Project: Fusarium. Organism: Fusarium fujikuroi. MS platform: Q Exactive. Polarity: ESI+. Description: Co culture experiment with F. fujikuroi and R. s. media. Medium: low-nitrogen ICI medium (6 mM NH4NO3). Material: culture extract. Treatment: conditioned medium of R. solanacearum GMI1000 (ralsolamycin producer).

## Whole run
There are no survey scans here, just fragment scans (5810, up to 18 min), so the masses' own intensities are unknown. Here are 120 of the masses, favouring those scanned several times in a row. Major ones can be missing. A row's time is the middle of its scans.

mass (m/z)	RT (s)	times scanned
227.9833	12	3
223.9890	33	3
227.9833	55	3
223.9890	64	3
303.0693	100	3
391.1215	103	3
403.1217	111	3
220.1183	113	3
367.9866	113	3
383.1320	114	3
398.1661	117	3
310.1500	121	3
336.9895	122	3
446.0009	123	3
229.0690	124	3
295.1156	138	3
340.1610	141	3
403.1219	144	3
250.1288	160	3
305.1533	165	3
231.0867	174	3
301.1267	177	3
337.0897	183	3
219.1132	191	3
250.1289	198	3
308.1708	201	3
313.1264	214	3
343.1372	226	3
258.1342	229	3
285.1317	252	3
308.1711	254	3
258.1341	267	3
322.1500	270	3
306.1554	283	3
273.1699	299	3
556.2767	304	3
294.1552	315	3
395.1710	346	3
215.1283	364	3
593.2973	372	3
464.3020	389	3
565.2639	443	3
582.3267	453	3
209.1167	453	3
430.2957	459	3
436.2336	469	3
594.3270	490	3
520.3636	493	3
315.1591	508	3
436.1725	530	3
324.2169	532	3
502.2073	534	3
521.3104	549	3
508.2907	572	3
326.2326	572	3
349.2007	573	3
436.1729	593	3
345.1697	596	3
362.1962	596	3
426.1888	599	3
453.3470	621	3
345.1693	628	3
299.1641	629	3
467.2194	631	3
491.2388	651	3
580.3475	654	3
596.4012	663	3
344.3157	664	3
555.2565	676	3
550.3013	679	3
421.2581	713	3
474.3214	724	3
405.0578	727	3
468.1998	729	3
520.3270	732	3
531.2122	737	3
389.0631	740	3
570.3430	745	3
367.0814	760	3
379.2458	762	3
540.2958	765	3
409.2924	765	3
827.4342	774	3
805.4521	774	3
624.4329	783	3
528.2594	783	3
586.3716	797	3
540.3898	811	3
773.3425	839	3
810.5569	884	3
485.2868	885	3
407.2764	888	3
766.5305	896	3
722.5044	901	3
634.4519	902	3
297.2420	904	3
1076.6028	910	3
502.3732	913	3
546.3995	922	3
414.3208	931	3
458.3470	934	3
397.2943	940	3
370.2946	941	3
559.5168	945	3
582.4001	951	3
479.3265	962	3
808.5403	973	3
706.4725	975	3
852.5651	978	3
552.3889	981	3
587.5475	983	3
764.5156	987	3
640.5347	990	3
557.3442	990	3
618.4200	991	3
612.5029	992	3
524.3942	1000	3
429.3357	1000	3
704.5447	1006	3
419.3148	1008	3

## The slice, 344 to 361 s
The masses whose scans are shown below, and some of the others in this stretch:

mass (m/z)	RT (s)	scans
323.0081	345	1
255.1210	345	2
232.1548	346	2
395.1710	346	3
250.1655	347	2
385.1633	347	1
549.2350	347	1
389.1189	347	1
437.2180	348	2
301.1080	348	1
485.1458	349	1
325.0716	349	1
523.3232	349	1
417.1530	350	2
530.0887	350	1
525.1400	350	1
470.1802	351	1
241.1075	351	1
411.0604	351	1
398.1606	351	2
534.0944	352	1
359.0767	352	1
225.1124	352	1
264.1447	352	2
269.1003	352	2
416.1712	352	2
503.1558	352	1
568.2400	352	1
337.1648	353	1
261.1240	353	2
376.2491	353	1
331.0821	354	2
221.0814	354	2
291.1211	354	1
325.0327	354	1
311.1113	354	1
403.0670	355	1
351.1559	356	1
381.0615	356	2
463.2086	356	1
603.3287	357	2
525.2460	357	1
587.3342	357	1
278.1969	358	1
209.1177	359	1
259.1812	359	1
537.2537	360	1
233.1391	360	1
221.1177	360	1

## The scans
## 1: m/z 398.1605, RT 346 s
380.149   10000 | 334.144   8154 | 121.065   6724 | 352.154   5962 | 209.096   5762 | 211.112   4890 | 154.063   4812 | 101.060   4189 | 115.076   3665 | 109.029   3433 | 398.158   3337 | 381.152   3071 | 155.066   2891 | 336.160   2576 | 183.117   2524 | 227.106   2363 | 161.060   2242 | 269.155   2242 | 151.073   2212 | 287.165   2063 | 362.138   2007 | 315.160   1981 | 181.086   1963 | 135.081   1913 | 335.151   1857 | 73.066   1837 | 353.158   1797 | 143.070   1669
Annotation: The ion is C22H24NO6+. (p = 1.00).
Peak formulas, by exact mass: 73.066: C4H9O+ | 101.060: C5H9O2+ | 109.029: C6H5O2+ | 115.076: C6H11O2+ | 143.070: C7H11O3+ | 154.063: C8H10O3+• | 161.060: C10H9O2+ | 181.086: C10H13O3+ | 183.117: C14H15+ | 209.096: C15H13O+ | 211.112: C15H15O+ | 269.155: C18H21O2+ | 315.160: C19H23O4+ (C3HNO2 lost) | 334.144: C21H20NO3+ (CH2O2 + H2O lost) | 336.160: C21H22NO3+ (CH2O3 lost) | 352.154: C21H22NO4+ (CH2O2 lost) | 362.138: C22H20NO4+ (2 H2O lost) | 380.149: C22H22NO5+ (H2O lost) | 398.158: C22H24NO6+ precursor

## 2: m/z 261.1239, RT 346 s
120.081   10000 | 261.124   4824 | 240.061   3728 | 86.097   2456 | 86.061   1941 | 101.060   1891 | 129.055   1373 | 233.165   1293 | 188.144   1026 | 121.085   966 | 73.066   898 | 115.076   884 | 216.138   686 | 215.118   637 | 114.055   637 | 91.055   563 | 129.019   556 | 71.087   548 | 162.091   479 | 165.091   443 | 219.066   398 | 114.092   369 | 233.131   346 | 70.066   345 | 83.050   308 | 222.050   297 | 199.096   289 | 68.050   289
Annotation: Likely formula C14H16N2O3 ([M+H]+, ion C14H17N2O3+). (p = 0.82). Class: Carboxylic acids and derivatives.
Peak formulas, by exact mass: 71.087: C5H11+ | 73.066: C4H9O+ | 86.061: C4H8NO+ | 86.097: C5H12N+ | 91.055: C7H7+ | 101.060: C5H9O2+ | 114.055: C5H8NO2+ | 115.076: C6H11O2+ | 120.081: C8H10N+ | 129.055: C6H9O3+ | 162.091: C10H12NO+ (C4H5NO2 lost) | 165.091: C10H13O2+ (C4H4N2O lost) | 215.118: C13H15N2O+ (CH2O2 lost) | 261.124: C14H17N2O3+ precursor

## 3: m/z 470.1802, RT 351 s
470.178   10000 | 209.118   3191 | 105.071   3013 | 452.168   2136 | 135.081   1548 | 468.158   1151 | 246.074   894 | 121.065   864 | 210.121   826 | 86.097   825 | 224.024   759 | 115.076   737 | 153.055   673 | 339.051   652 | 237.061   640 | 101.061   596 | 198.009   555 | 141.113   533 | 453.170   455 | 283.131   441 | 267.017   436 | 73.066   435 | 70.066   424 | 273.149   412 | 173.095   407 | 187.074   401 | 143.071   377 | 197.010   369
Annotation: Fragments with one fitting formula: 143.071 C7H11O3+, 141.113 C6H13N4+, 115.076 C6H11O2+, 105.071 C8H9+, 101.061 C5H9O2+, 86.097 C5H12N+, 73.066 C4H9O+, 70.066 C4H8N+. Commonly read as 86.097 (leucine or isoleucine immonium), though other structures fit.

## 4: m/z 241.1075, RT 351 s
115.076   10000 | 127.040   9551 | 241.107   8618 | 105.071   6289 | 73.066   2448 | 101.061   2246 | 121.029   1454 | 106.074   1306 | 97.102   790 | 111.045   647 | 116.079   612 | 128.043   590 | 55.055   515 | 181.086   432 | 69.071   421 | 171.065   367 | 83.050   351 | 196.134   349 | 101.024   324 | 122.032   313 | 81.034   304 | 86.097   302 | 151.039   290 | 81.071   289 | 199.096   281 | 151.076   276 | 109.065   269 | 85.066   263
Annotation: Tentative composition C12H17O5+. (p = 0.61).
Peak formulas, by exact mass: 55.055: C4H7+ | 69.071: C5H9+ | 73.066: C4H9O+ | 97.102: C7H13+ | 101.061: C5H9O2+ | 105.071: C8H9+ | 111.045: C6H7O2+ | 115.076: C6H11O2+ | 121.029: C7H5O2+ | 127.040: C6H7O3+ | 181.086: C10H13O3+ (C2H4O2 lost) | 241.107: C12H17O5+ precursor

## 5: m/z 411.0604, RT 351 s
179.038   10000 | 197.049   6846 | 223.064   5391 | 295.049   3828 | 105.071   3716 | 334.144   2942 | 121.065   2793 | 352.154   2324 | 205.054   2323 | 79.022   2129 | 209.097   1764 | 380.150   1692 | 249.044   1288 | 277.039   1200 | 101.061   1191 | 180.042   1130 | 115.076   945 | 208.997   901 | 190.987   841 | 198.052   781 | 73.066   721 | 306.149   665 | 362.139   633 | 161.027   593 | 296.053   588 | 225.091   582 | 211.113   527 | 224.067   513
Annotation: Fragments with one fitting formula: 115.076 C6H11O2+, 105.071 C8H9+, 101.061 C5H9O2+, 73.066 C4H9O+. Tentative formulas, best first: C15H15N4O8S+, score 0.29.

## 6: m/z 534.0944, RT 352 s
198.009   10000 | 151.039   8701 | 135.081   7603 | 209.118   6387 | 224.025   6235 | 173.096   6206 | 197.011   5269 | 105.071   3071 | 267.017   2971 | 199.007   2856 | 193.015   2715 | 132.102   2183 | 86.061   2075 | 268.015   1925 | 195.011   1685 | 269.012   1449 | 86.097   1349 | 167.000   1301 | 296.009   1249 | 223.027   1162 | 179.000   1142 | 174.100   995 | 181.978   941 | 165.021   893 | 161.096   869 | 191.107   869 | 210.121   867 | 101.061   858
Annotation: Fragments with one fitting formula: 132.102 C6H14NO2+, 105.071 C8H9+, 101.061 C5H9O2+, 86.097 C5H12N+, 86.061 C4H8NO+.

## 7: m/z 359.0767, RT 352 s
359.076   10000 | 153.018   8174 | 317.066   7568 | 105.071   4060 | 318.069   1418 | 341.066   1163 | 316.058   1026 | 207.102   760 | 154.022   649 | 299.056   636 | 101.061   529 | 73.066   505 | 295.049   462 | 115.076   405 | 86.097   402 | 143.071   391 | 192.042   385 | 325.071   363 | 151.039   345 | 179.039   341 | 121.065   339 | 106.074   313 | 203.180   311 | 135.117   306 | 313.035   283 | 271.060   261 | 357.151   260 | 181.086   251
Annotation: Tentative composition C18H15O8+. (p = 0.65).
Peak formulas, by exact mass: 105.071: C8H9+ | 151.039: C8H7O3+ | 153.018: C7H5O4+ | 299.056: C16H11O6+ (C2H4O2 lost) | 316.058: C16H12O7+• | 317.066: C16H13O7+ (C2H2O lost) | 341.066: C18H13O7+ (H2O lost) | 359.076: C18H15O8+ precursor

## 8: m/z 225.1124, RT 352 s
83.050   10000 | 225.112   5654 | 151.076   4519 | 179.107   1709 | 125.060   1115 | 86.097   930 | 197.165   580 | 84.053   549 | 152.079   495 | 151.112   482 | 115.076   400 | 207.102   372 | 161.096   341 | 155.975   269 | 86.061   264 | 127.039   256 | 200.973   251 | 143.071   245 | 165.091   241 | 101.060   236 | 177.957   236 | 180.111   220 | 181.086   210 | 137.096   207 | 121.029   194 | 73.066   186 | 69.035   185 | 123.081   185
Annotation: Likely formula C12H16O4 ([M+H]+, ion C12H17O4+). (p = 0.92).
Peak formulas, by exact mass: 83.050: C5H7O+ | 125.060: C7H9O2+ | 151.076: C9H11O2+ (C3H6O2 lost) | 151.112: C10H15O+ (C2H2O3 lost) | 179.107: C11H15O2+ (CH2O2 lost) | 225.112: C12H17O4+ precursor

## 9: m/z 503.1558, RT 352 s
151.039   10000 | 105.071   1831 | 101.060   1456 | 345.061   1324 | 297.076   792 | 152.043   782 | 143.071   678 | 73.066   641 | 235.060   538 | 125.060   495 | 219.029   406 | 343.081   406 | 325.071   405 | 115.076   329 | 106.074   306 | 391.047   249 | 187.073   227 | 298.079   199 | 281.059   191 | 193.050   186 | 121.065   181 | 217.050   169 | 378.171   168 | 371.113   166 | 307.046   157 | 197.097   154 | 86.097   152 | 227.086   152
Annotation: Fragments with one fitting formula: 105.071 C8H9+, 101.060 C5H9O2+, 73.066 C4H9O+.

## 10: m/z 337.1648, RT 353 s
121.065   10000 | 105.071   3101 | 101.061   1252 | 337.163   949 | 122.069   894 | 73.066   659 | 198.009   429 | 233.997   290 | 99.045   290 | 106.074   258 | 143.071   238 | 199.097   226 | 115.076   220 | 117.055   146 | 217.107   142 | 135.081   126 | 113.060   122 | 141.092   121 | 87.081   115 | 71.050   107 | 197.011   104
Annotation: Likely formula C18H24O6 ([M+H]+, ion C18H25O6+). (p = 0.87).
Peak formulas, by exact mass: 73.066: C4H9O+ | 101.061: C5H9O2+ | 105.071: C8H9+ | 337.163: C18H25O6+ precursor

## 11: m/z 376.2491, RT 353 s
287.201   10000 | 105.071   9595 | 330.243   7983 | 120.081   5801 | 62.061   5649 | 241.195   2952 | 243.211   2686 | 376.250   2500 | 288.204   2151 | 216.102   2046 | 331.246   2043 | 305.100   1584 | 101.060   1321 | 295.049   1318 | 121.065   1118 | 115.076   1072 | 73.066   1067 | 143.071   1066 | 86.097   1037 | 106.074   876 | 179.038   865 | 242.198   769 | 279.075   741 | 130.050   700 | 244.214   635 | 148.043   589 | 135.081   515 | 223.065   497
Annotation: Tentative formulas, best first: C22H34NO4+, score 0.88. The first would be C22H33NO4 as [M+H]+. If C22H34NO4+: fragment formulas: 330.243 C21H32NO2+, 287.201 C19H27O2+, 243.211 C18H27+, 241.195 C18H25+, 216.102 C13H14NO2+, 143.071 C7H11O3+, 130.050 C5H8NO3+, 120.081 C8H10N+, 115.076 C6H11O2+, 105.071 C8H9+, 101.060 C5H9O2+, 86.097 C5H12N+, 73.066 C4H9O+, 62.061 C2H8NO+.

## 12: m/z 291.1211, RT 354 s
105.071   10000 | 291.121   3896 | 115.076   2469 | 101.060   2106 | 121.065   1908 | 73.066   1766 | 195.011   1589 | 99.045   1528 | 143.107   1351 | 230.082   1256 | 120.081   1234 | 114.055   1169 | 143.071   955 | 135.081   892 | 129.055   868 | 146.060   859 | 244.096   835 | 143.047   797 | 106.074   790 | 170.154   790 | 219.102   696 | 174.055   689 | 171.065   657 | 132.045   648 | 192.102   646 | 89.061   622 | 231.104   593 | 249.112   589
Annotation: Fragments with one fitting formula: 143.107 C8H15O2+, 129.055 C6H9O3+, 120.081 C8H10N+, 115.076 C6H11O2+, 114.055 C5H8NO2+, 105.071 C8H9+, 101.060 C5H9O2+, 99.045 C5H7O2+, 89.061 C4H9O2+, 73.066 C4H9O+.

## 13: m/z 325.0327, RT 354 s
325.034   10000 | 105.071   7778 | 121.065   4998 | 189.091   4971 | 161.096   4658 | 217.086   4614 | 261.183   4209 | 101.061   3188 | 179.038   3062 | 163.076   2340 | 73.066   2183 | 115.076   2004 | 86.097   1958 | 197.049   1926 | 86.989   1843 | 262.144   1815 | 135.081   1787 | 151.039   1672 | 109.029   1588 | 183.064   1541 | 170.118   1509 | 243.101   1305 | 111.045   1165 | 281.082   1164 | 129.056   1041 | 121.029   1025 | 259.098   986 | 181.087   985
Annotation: Fragments with one fitting formula: 129.056 C6H9O3+, 115.076 C6H11O2+, 111.045 C6H7O2+, 109.029 C6H5O2+, 105.071 C8H9+, 101.061 C5H9O2+, 86.097 C5H12N+, 73.066 C4H9O+. Commonly read as 86.097 (leucine or isoleucine immonium), though other structures fit.

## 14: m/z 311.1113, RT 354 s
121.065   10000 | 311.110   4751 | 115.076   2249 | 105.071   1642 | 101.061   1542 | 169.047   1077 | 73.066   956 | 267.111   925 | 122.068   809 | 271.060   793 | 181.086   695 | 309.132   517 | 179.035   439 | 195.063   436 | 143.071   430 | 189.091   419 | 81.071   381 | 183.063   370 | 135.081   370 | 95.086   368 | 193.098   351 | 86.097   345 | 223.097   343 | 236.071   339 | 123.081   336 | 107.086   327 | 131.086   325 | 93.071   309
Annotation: Tentative composition C15H19O7+. The call may need more than this one scan. (p = 0.73).
Peak formulas, by exact mass: 73.066: C4H9O+ | 101.061: C5H9O2+ | 105.071: C8H9+ | 115.076: C6H11O2+ | 143.071: C7H11O3+ | 179.035: C9H7O4+ | 181.086: C10H13O3+ | 189.091: C12H13O2+

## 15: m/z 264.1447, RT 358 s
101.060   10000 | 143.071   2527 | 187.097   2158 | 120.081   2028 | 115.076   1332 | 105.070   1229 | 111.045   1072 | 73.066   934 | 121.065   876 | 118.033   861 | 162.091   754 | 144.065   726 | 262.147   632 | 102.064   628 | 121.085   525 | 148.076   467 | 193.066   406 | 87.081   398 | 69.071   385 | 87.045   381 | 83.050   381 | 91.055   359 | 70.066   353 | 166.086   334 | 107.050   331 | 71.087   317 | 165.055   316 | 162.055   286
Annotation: Tentative composition C11H22NO6+. This scan alone may not settle the call. (p = 0.81).
Peak formulas, by exact mass: 73.066: C4H9O+ | 101.060: C5H9O2+ | 105.070: C8H9+ | 111.045: C6H7O2+ | 115.076: C6H11O2+ | 143.071: C7H11O3+ | 162.091: C10H12NO+ | 187.097: C9H15O4+ (C2H7NO2 lost)

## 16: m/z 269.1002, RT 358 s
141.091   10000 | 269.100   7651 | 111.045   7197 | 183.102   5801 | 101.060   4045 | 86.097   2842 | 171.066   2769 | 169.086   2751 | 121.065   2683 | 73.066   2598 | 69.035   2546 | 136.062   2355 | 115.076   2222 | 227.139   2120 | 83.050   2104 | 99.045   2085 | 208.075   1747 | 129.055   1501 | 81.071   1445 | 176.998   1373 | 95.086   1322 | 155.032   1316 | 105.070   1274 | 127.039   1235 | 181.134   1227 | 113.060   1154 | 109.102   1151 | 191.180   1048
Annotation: Fragments with one fitting formula: 129.055 C6H9O3+, 115.076 C6H11O2+, 113.060 C6H9O2+, 111.045 C6H7O2+, 109.102 C8H13+, 105.070 C8H9+, 101.060 C5H9O2+, 99.045 C5H7O2+, 95.086 C7H11+, 86.097 C5H12N+, 83.050 C5H7O+, 81.071 C6H9+, 73.066 C4H9O+, 69.035 C4H5O+. Commonly read as 86.097 (leucine or isoleucine immonium), though other structures fit.

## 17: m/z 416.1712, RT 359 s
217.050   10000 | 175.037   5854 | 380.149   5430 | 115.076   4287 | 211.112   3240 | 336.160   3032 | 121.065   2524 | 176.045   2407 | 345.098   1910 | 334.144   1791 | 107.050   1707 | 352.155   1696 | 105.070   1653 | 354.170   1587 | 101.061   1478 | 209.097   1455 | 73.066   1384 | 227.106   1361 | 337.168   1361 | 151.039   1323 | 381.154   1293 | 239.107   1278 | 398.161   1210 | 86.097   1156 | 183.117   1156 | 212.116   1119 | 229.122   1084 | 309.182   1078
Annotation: Reads as calcium adduct ion (CaC17H29N4O4Na+). (p = 0.59)

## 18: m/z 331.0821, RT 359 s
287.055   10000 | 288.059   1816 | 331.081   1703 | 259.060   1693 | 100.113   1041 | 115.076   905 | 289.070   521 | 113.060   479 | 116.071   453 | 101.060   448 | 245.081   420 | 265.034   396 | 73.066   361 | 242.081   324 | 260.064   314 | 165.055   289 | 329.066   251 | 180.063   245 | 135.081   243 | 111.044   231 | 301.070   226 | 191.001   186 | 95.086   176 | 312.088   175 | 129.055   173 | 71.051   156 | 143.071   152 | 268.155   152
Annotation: Fragments with one fitting formula: 115.076 C6H11O2+, 100.113 C6H14N+.

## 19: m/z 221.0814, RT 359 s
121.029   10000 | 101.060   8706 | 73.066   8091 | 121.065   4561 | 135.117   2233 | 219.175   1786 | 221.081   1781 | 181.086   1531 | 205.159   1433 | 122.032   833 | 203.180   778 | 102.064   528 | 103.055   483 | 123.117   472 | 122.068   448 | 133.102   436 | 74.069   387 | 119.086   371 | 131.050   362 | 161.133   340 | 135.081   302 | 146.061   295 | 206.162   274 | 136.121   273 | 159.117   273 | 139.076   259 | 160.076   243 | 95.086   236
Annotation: Likely formula C12H12O4 ([M+H]+, ion C12H13O4+). (p = 0.81).
Peak formulas, by exact mass: 73.066: C4H9O+ | 101.060: C5H9O2+ | 103.055: C8H7+ | 121.029: C7H5O2+ | 133.102: C10H13+ (C2O4 lost) | 221.081: C12H13O4+ precursor

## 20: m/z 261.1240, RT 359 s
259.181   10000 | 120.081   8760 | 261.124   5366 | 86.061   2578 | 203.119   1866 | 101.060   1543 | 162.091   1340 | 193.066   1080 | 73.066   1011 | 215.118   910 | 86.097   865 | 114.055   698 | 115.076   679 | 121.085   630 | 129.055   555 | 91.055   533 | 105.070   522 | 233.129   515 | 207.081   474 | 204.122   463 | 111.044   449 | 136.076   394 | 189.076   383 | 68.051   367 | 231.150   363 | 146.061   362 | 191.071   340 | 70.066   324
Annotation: Likely formula C14H16N2O3 ([M+H]+, ion C14H17N2O3+). (p = 0.79).
Peak formulas, by exact mass: 73.066: C4H9O+ | 86.061: C4H8NO+ | 86.097: C5H12N+ | 91.055: C7H7+ | 101.060: C5H9O2+ | 105.070: C8H9+ | 111.044: C6H7O2+ | 114.055: C5H8NO2+ | 115.076: C6H11O2+ | 120.081: C8H10N+ | 129.055: C6H9O3+ | 162.091: C10H12NO+ (C4H5NO2 lost) | 203.119: C12H15N2O+ (C2H2O2 lost) | 215.118: C13H15N2O+ (CH2O2 lost) | 233.129: C13H17N2O2+ (CO lost) | 261.124: C14H17N2O3+ precursor

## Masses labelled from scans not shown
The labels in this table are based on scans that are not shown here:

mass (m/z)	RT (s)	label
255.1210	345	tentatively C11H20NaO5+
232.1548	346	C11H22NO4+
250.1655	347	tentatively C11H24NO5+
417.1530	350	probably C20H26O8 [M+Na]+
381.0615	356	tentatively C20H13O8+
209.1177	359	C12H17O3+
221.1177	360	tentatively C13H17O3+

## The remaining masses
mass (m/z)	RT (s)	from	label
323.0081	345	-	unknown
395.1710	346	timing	probably [M+H]+ of the molecule that gives 417.1530 (C20H26O8)
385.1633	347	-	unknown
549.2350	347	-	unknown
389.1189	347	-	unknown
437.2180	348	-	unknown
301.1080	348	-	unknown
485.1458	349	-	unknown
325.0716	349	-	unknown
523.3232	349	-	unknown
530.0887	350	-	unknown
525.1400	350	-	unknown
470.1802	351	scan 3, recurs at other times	unknown (perhaps background, or a peak's tail)
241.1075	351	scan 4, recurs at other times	tentatively C12H17O5+ (perhaps background, or a peak's tail)
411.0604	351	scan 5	unknown
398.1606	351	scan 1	C22H24NO6+
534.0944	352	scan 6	unknown
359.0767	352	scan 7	tentatively C18H15O8+
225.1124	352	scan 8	probably C12H16O4 [M+H]+
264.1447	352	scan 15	tentatively C11H22NO6+
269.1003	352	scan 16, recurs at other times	unknown (perhaps background, or a peak's tail)
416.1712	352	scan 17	probably a calcium adduct ion
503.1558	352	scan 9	unknown
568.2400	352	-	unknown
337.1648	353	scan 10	probably C18H24O6 [M+H]+
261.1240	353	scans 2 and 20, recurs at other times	probably C14H16N2O3 [M+H]+ (perhaps background, or a peak's tail)
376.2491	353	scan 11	unknown
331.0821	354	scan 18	unknown
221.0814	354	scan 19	probably C12H12O4 [M+H]+
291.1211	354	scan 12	unknown
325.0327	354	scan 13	unknown
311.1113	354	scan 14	tentatively C15H19O7+
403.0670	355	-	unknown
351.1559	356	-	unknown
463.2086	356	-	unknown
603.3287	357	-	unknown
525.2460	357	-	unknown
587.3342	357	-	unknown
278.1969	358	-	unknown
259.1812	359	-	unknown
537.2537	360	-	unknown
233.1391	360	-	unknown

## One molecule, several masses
- At 350 s, 2 masses probably come from one molecule, C20H26O8: 417.1530 [M+Na]+ and 395.1710 [M+H]+.